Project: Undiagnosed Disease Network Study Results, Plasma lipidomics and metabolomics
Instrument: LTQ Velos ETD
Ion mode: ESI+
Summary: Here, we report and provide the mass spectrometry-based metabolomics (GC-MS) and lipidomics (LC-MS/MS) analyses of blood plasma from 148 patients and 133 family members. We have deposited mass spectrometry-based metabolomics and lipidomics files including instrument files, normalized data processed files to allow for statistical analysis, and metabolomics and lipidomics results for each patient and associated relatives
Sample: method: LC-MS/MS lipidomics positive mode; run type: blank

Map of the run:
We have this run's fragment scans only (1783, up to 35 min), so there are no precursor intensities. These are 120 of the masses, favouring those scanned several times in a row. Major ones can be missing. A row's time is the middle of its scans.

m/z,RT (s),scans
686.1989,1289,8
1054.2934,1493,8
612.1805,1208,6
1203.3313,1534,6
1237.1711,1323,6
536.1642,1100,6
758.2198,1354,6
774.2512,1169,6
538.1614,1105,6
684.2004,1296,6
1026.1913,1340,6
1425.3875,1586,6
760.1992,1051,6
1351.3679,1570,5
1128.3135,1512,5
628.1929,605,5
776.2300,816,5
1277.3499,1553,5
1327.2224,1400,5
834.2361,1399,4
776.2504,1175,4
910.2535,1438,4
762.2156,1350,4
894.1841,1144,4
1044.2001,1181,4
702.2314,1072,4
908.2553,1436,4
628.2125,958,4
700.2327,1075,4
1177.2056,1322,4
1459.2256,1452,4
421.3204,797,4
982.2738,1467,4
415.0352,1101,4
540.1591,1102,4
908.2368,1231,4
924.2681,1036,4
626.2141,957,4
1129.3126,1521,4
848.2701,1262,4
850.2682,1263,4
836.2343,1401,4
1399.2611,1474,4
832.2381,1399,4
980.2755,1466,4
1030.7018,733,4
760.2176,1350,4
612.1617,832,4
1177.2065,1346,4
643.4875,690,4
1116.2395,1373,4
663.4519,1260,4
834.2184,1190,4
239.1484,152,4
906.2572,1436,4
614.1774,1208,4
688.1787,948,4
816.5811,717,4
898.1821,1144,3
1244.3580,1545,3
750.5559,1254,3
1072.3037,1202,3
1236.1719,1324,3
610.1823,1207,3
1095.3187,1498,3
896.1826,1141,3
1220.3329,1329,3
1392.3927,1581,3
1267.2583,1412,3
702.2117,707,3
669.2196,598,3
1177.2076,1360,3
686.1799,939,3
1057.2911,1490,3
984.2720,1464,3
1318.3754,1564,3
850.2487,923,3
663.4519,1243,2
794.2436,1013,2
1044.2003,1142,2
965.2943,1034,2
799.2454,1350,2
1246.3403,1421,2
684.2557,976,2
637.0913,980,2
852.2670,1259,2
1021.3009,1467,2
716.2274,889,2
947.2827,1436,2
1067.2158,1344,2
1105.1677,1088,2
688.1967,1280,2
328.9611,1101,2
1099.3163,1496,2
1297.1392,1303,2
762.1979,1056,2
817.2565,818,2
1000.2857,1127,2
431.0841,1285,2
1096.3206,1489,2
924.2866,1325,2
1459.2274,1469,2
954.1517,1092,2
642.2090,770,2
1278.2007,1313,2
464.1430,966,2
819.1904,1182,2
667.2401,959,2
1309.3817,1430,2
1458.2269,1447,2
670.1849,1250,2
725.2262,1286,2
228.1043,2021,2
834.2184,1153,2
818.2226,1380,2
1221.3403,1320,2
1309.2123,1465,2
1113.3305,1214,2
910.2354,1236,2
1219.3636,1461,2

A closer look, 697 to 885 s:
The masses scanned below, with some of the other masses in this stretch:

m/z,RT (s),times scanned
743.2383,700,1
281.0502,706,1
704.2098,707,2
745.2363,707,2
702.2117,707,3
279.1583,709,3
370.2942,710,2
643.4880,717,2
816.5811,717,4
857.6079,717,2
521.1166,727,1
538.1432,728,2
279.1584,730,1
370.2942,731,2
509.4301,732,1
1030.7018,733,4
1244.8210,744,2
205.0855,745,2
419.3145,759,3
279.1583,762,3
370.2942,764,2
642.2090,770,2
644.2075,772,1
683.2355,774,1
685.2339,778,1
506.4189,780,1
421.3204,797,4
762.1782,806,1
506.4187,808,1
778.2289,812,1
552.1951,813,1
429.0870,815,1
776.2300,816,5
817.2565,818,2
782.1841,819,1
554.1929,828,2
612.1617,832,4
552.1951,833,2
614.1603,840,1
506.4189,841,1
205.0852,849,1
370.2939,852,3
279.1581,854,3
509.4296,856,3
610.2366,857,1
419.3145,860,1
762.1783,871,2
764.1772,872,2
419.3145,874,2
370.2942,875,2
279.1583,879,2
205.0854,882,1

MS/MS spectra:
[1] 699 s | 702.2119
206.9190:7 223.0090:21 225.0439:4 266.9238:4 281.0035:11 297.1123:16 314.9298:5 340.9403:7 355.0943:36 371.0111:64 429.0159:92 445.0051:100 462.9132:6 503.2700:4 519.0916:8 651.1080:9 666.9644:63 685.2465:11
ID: Reads as siloxane background ion. This scan alone may not settle the call. Estimated probability 0.93.

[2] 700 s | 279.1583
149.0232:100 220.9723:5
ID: Likely formula C16H22O4 ([M+H]+, ion C16H23O4+). Estimated probability 0.77. Likely class: Benzene and substituted derivatives.
Peak formulas, by exact mass:
149.0232 C8H5O3+
Chance of each structure for C16H22O4 [M+H]+:
Diisobutyl phthalate, CC(C)COC(=O)c1ccccc1C(=O)OCC(C)C 0.26
Octyl hydrogen phthalate, CCCCCCCCOC(=O)c1ccccc1C(=O)O 0.07
Dibutyl phthalate, CCCCOC(=O)c1ccccc1C(=O)OCCCC 0.06
none of these 0.61

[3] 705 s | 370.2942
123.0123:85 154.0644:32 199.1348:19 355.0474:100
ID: Best ion formula, uncertain: C21H40NO4+. This scan alone may not settle the call. Much of the strong signal is not assigned to this ion.

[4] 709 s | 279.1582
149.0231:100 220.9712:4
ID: Likely formula C16H22O4 ([M+H]+, ion C16H23O4+). Estimated probability 0.80. Likely class: Benzene and substituted derivatives.
Peak formulas, by exact mass:
149.0231 C8H5O3+
Chance of each structure for C16H22O4 [M+H]+:
Dibutyl phthalate, CCCCOC(=O)c1ccccc1C(=O)OCCCC 0.26
Octyl hydrogen phthalate, CCCCCCCCOC(=O)c1ccccc1C(=O)O 0.07
Diisobutyl phthalate, CC(C)COC(=O)c1ccccc1C(=O)OCC(C)C 0.06
none of these 0.61

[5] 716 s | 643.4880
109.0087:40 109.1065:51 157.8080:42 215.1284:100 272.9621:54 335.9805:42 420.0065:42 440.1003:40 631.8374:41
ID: Best ion formula, uncertain: C35H67N2O8+. This ion alone may not settle the call.

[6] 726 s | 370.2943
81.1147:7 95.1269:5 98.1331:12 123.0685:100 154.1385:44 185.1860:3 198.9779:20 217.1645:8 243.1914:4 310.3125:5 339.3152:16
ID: Best ion formula, uncertain: C21H40NO4+. This scan alone may not settle the call. Estimated probability 0.69.
Peak formulas, by exact mass:
123.0685 C7H9NO+•

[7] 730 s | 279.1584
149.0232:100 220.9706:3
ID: Likely formula C16H22O4 ([M+H]+, ion C16H23O4+). Estimated probability 0.84. Likely class: Benzene and substituted derivatives.
Peak formulas, by exact mass:
149.0232 C8H5O3+
Chance of each structure for C16H22O4 [M+H]+:
Dibutyl phthalate, CCCCOC(=O)c1ccccc1C(=O)OCCCC 0.26
Diisobutyl phthalate, CC(C)COC(=O)c1ccccc1C(=O)OCC(C)C 0.07
Octyl hydrogen phthalate, CCCCCCCCOC(=O)c1ccccc1C(=O)O 0.06
none of these 0.61

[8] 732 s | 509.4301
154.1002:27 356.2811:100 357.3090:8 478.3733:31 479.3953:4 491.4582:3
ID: Formula candidates: C30H57N2O4+, score 0.41.

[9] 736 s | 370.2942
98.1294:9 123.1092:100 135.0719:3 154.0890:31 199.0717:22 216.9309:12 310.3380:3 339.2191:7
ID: Best ion formula, uncertain: C21H40NO4+. This scan alone may not settle the call. Much of the strong signal is not assigned to this ion.

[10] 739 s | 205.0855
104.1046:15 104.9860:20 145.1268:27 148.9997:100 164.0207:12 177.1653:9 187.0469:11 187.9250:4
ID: The ion is C12H13O3+. This scan alone may not settle the call. Much of the strong signal is not assigned to this ion.

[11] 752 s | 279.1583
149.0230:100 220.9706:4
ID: Likely formula C16H22O4 ([M+H]+, ion C16H23O4+). Estimated probability 0.86. Likely class: Benzene and substituted derivatives.
Peak formulas, by exact mass:
149.0230 C8H5O3+
Chance of each structure for C16H22O4 [M+H]+:
Diisobutyl phthalate, CC(C)COC(=O)c1ccccc1C(=O)OCC(C)C 0.18
Dibutyl phthalate, CCCCOC(=O)c1ccccc1C(=O)OCCCC 0.07
Octyl hydrogen phthalate, CCCCCCCCOC(=O)c1ccccc1C(=O)O 0.06
none of these 0.69

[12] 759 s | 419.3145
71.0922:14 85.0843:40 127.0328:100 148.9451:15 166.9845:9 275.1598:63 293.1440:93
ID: The ion is C26H43O4+. This scan alone may not settle the call. Much of the strong signal is not assigned to this ion.

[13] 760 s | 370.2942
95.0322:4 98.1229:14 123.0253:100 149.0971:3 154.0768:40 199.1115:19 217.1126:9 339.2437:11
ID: Best ion formula, uncertain: C21H40NO4+. This scan alone may not settle the call.

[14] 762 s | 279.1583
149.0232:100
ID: Likely formula C16H22O4 ([M+H]+, ion C16H23O4+). Estimated probability 0.82. Likely class: Benzene and substituted derivatives.
Peak formulas, by exact mass:
149.0232 C8H5O3+
Chance of each structure for C16H22O4 [M+H]+:
Octyl hydrogen phthalate, CCCCCCCCOC(=O)c1ccccc1C(=O)O 0.25
Diisobutyl phthalate, CC(C)COC(=O)c1ccccc1C(=O)OCC(C)C 0.06
Dibutyl phthalate, CCCCOC(=O)c1ccccc1C(=O)OCCCC 0.06
none of these 0.63

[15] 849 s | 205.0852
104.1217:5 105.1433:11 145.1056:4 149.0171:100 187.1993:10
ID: Best ion formula, uncertain: C12H13O3+. This scan alone may not settle the call. Much of the strong signal is not assigned to this ion.

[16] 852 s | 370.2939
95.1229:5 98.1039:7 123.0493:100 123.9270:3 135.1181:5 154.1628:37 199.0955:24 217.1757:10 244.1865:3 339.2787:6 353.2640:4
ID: Best ion formula, uncertain: C21H40NO4+. Much of the strong signal is not assigned to this ion.

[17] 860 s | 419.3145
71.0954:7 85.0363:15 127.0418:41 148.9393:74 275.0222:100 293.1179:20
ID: The ion is C26H43O4+. This scan alone may not settle the call. Much of the strong signal is not assigned to this ion.

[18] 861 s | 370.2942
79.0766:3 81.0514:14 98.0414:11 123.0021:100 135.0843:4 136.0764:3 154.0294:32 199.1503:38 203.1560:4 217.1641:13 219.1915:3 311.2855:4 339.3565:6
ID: Best ion formula, uncertain: C21H40NO4+. This scan alone may not settle the call. Much of the strong signal is not assigned to this ion.

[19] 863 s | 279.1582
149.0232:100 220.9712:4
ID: Likely formula C16H22O4 ([M+H]+, ion C16H23O4+). Estimated probability 0.84. Likely class: Benzene and substituted derivatives.
Peak formulas, by exact mass:
149.0232 C8H5O3+
Chance of each structure for C16H22O4 [M+H]+:
Diisobutyl phthalate, CC(C)COC(=O)c1ccccc1C(=O)OCC(C)C 0.22
Octyl hydrogen phthalate, CCCCCCCCOC(=O)c1ccccc1C(=O)O 0.07
Dibutyl phthalate, CCCCOC(=O)c1ccccc1C(=O)OCCCC 0.07
none of these 0.64

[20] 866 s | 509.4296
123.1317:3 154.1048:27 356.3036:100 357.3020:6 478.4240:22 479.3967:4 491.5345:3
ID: Formula candidates: C30H57N2O4+, score 0.42.

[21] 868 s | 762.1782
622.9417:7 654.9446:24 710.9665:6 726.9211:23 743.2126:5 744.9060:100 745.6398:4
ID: Reads as siloxane background ion. This scan alone may not settle the call. Estimated probability 0.93.

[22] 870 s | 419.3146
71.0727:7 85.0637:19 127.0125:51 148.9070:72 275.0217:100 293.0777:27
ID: The ion is C26H43O4+. This scan alone may not settle the call. Much of the strong signal is not assigned to this ion.

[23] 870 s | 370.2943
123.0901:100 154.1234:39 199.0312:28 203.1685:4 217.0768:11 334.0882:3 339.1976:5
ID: Best ion formula, uncertain: C21H40NO4+. This scan alone may not settle the call. Much of the strong signal is not assigned to this ion.

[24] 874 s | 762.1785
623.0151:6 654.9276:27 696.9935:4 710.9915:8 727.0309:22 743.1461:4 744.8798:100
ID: Reads as siloxane background ion. This scan alone may not settle the call. Estimated probability 0.90.

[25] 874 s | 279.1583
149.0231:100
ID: Likely formula C16H22O4 ([M+H]+, ion C16H23O4+). Estimated probability 0.83. Likely class: Benzene and substituted derivatives.
Peak formulas, by exact mass:
149.0231 C8H5O3+
Chance of each structure for C16H22O4 [M+H]+:
Octyl hydrogen phthalate, CCCCCCCCOC(=O)c1ccccc1C(=O)O 0.25
Dibutyl phthalate, CCCCOC(=O)c1ccccc1C(=O)OCCCC 0.07
Diisobutyl phthalate, CC(C)COC(=O)c1ccccc1C(=O)OCC(C)C 0.06
none of these 0.62

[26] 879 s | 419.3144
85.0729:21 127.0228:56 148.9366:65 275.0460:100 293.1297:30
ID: Best ion formula, uncertain: C26H43O4+. This scan alone may not settle the call. Much of the strong signal is not assigned to this ion.

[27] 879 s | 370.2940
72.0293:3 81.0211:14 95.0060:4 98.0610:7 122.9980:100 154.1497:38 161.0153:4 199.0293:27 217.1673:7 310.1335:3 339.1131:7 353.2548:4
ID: Best ion formula, uncertain: C21H40NO4+. This scan alone may not settle the call. Much of the strong signal is not assigned to this ion.

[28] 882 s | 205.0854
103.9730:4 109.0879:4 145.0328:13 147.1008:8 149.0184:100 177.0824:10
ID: Best ion formula, uncertain: C12H13O3+. This scan alone may not settle the call. Much of the strong signal is not assigned to this ion.

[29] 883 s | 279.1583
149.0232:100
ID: Likely formula C16H22O4 ([M+H]+, ion C16H23O4+). Estimated probability 0.81. Likely class: Benzene and substituted derivatives.
Peak formulas, by exact mass:
149.0232 C8H5O3+
Chance of each structure for C16H22O4 [M+H]+:
Octyl hydrogen phthalate, CCCCCCCCOC(=O)c1ccccc1C(=O)O 0.25
Dibutyl phthalate, CCCCOC(=O)c1ccccc1C(=O)OCCCC 0.06
Diisobutyl phthalate, CC(C)COC(=O)c1ccccc1C(=O)OCC(C)C 0.05
none of these 0.64

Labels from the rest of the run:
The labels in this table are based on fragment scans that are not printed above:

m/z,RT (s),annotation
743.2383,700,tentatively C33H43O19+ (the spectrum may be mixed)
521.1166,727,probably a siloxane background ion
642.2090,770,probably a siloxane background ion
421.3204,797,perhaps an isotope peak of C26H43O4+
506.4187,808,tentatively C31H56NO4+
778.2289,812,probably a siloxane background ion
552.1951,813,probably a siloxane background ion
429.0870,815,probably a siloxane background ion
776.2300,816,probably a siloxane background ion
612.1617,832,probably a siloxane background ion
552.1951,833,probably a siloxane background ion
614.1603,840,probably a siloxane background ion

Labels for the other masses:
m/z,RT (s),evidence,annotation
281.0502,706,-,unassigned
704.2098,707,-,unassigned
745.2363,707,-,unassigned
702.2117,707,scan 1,probably a siloxane background ion
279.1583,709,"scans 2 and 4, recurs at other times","probably C16H22O4 [M+H]+ (perhaps background, or a peak's tail)"
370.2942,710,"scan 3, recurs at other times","tentatively C21H40NO4+ (the spectrum may be mixed) (perhaps background, or a peak's tail)"
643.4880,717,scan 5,tentatively C35H67N2O8+
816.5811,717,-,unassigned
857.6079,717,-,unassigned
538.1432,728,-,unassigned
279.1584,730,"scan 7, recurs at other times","probably C16H22O4 [M+H]+ (perhaps background, or a peak's tail)"
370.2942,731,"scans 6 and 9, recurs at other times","tentatively C21H40NO4+ (perhaps background, or a peak's tail)"
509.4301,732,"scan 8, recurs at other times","unassigned (perhaps background, or a peak's tail)"
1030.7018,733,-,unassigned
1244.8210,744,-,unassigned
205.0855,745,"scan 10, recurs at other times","probably C12H13O3+ (the spectrum may be mixed) (perhaps background, or a peak's tail)"
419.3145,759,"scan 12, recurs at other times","probably C26H43O4+ (the spectrum may be mixed) (perhaps background, or a peak's tail)"
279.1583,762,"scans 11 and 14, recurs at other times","probably C16H22O4 [M+H]+ (perhaps background, or a peak's tail)"
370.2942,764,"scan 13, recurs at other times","tentatively C21H40NO4+ (perhaps background, or a peak's tail)"
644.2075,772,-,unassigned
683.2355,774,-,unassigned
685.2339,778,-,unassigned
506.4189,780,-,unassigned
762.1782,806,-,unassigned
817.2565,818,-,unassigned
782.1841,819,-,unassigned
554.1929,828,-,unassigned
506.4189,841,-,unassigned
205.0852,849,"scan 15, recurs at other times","tentatively C12H13O3+ (the spectrum may be mixed) (perhaps background, or a peak's tail)"
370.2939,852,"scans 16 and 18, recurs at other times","tentatively C21H40NO4+ (the spectrum may be mixed) (perhaps background, or a peak's tail)"
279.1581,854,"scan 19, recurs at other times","probably C16H22O4 [M+H]+ (perhaps background, or a peak's tail)"
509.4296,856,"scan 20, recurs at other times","unassigned (perhaps background, or a peak's tail)"
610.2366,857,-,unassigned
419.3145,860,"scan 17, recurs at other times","probably C26H43O4+ (the spectrum may be mixed) (perhaps background, or a peak's tail)"
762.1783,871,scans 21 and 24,probably a siloxane background ion
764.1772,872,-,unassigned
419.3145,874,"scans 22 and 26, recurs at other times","probably C26H43O4+ (the spectrum may be mixed) (perhaps background, or a peak's tail)"
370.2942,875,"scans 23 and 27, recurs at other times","tentatively C21H40NO4+ (the spectrum may be mixed) (perhaps background, or a peak's tail)"
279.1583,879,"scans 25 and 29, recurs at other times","probably C16H22O4 [M+H]+ (perhaps background, or a peak's tail)"
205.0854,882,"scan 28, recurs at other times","tentatively C12H13O3+ (the spectrum may be mixed) (perhaps background, or a peak's tail)"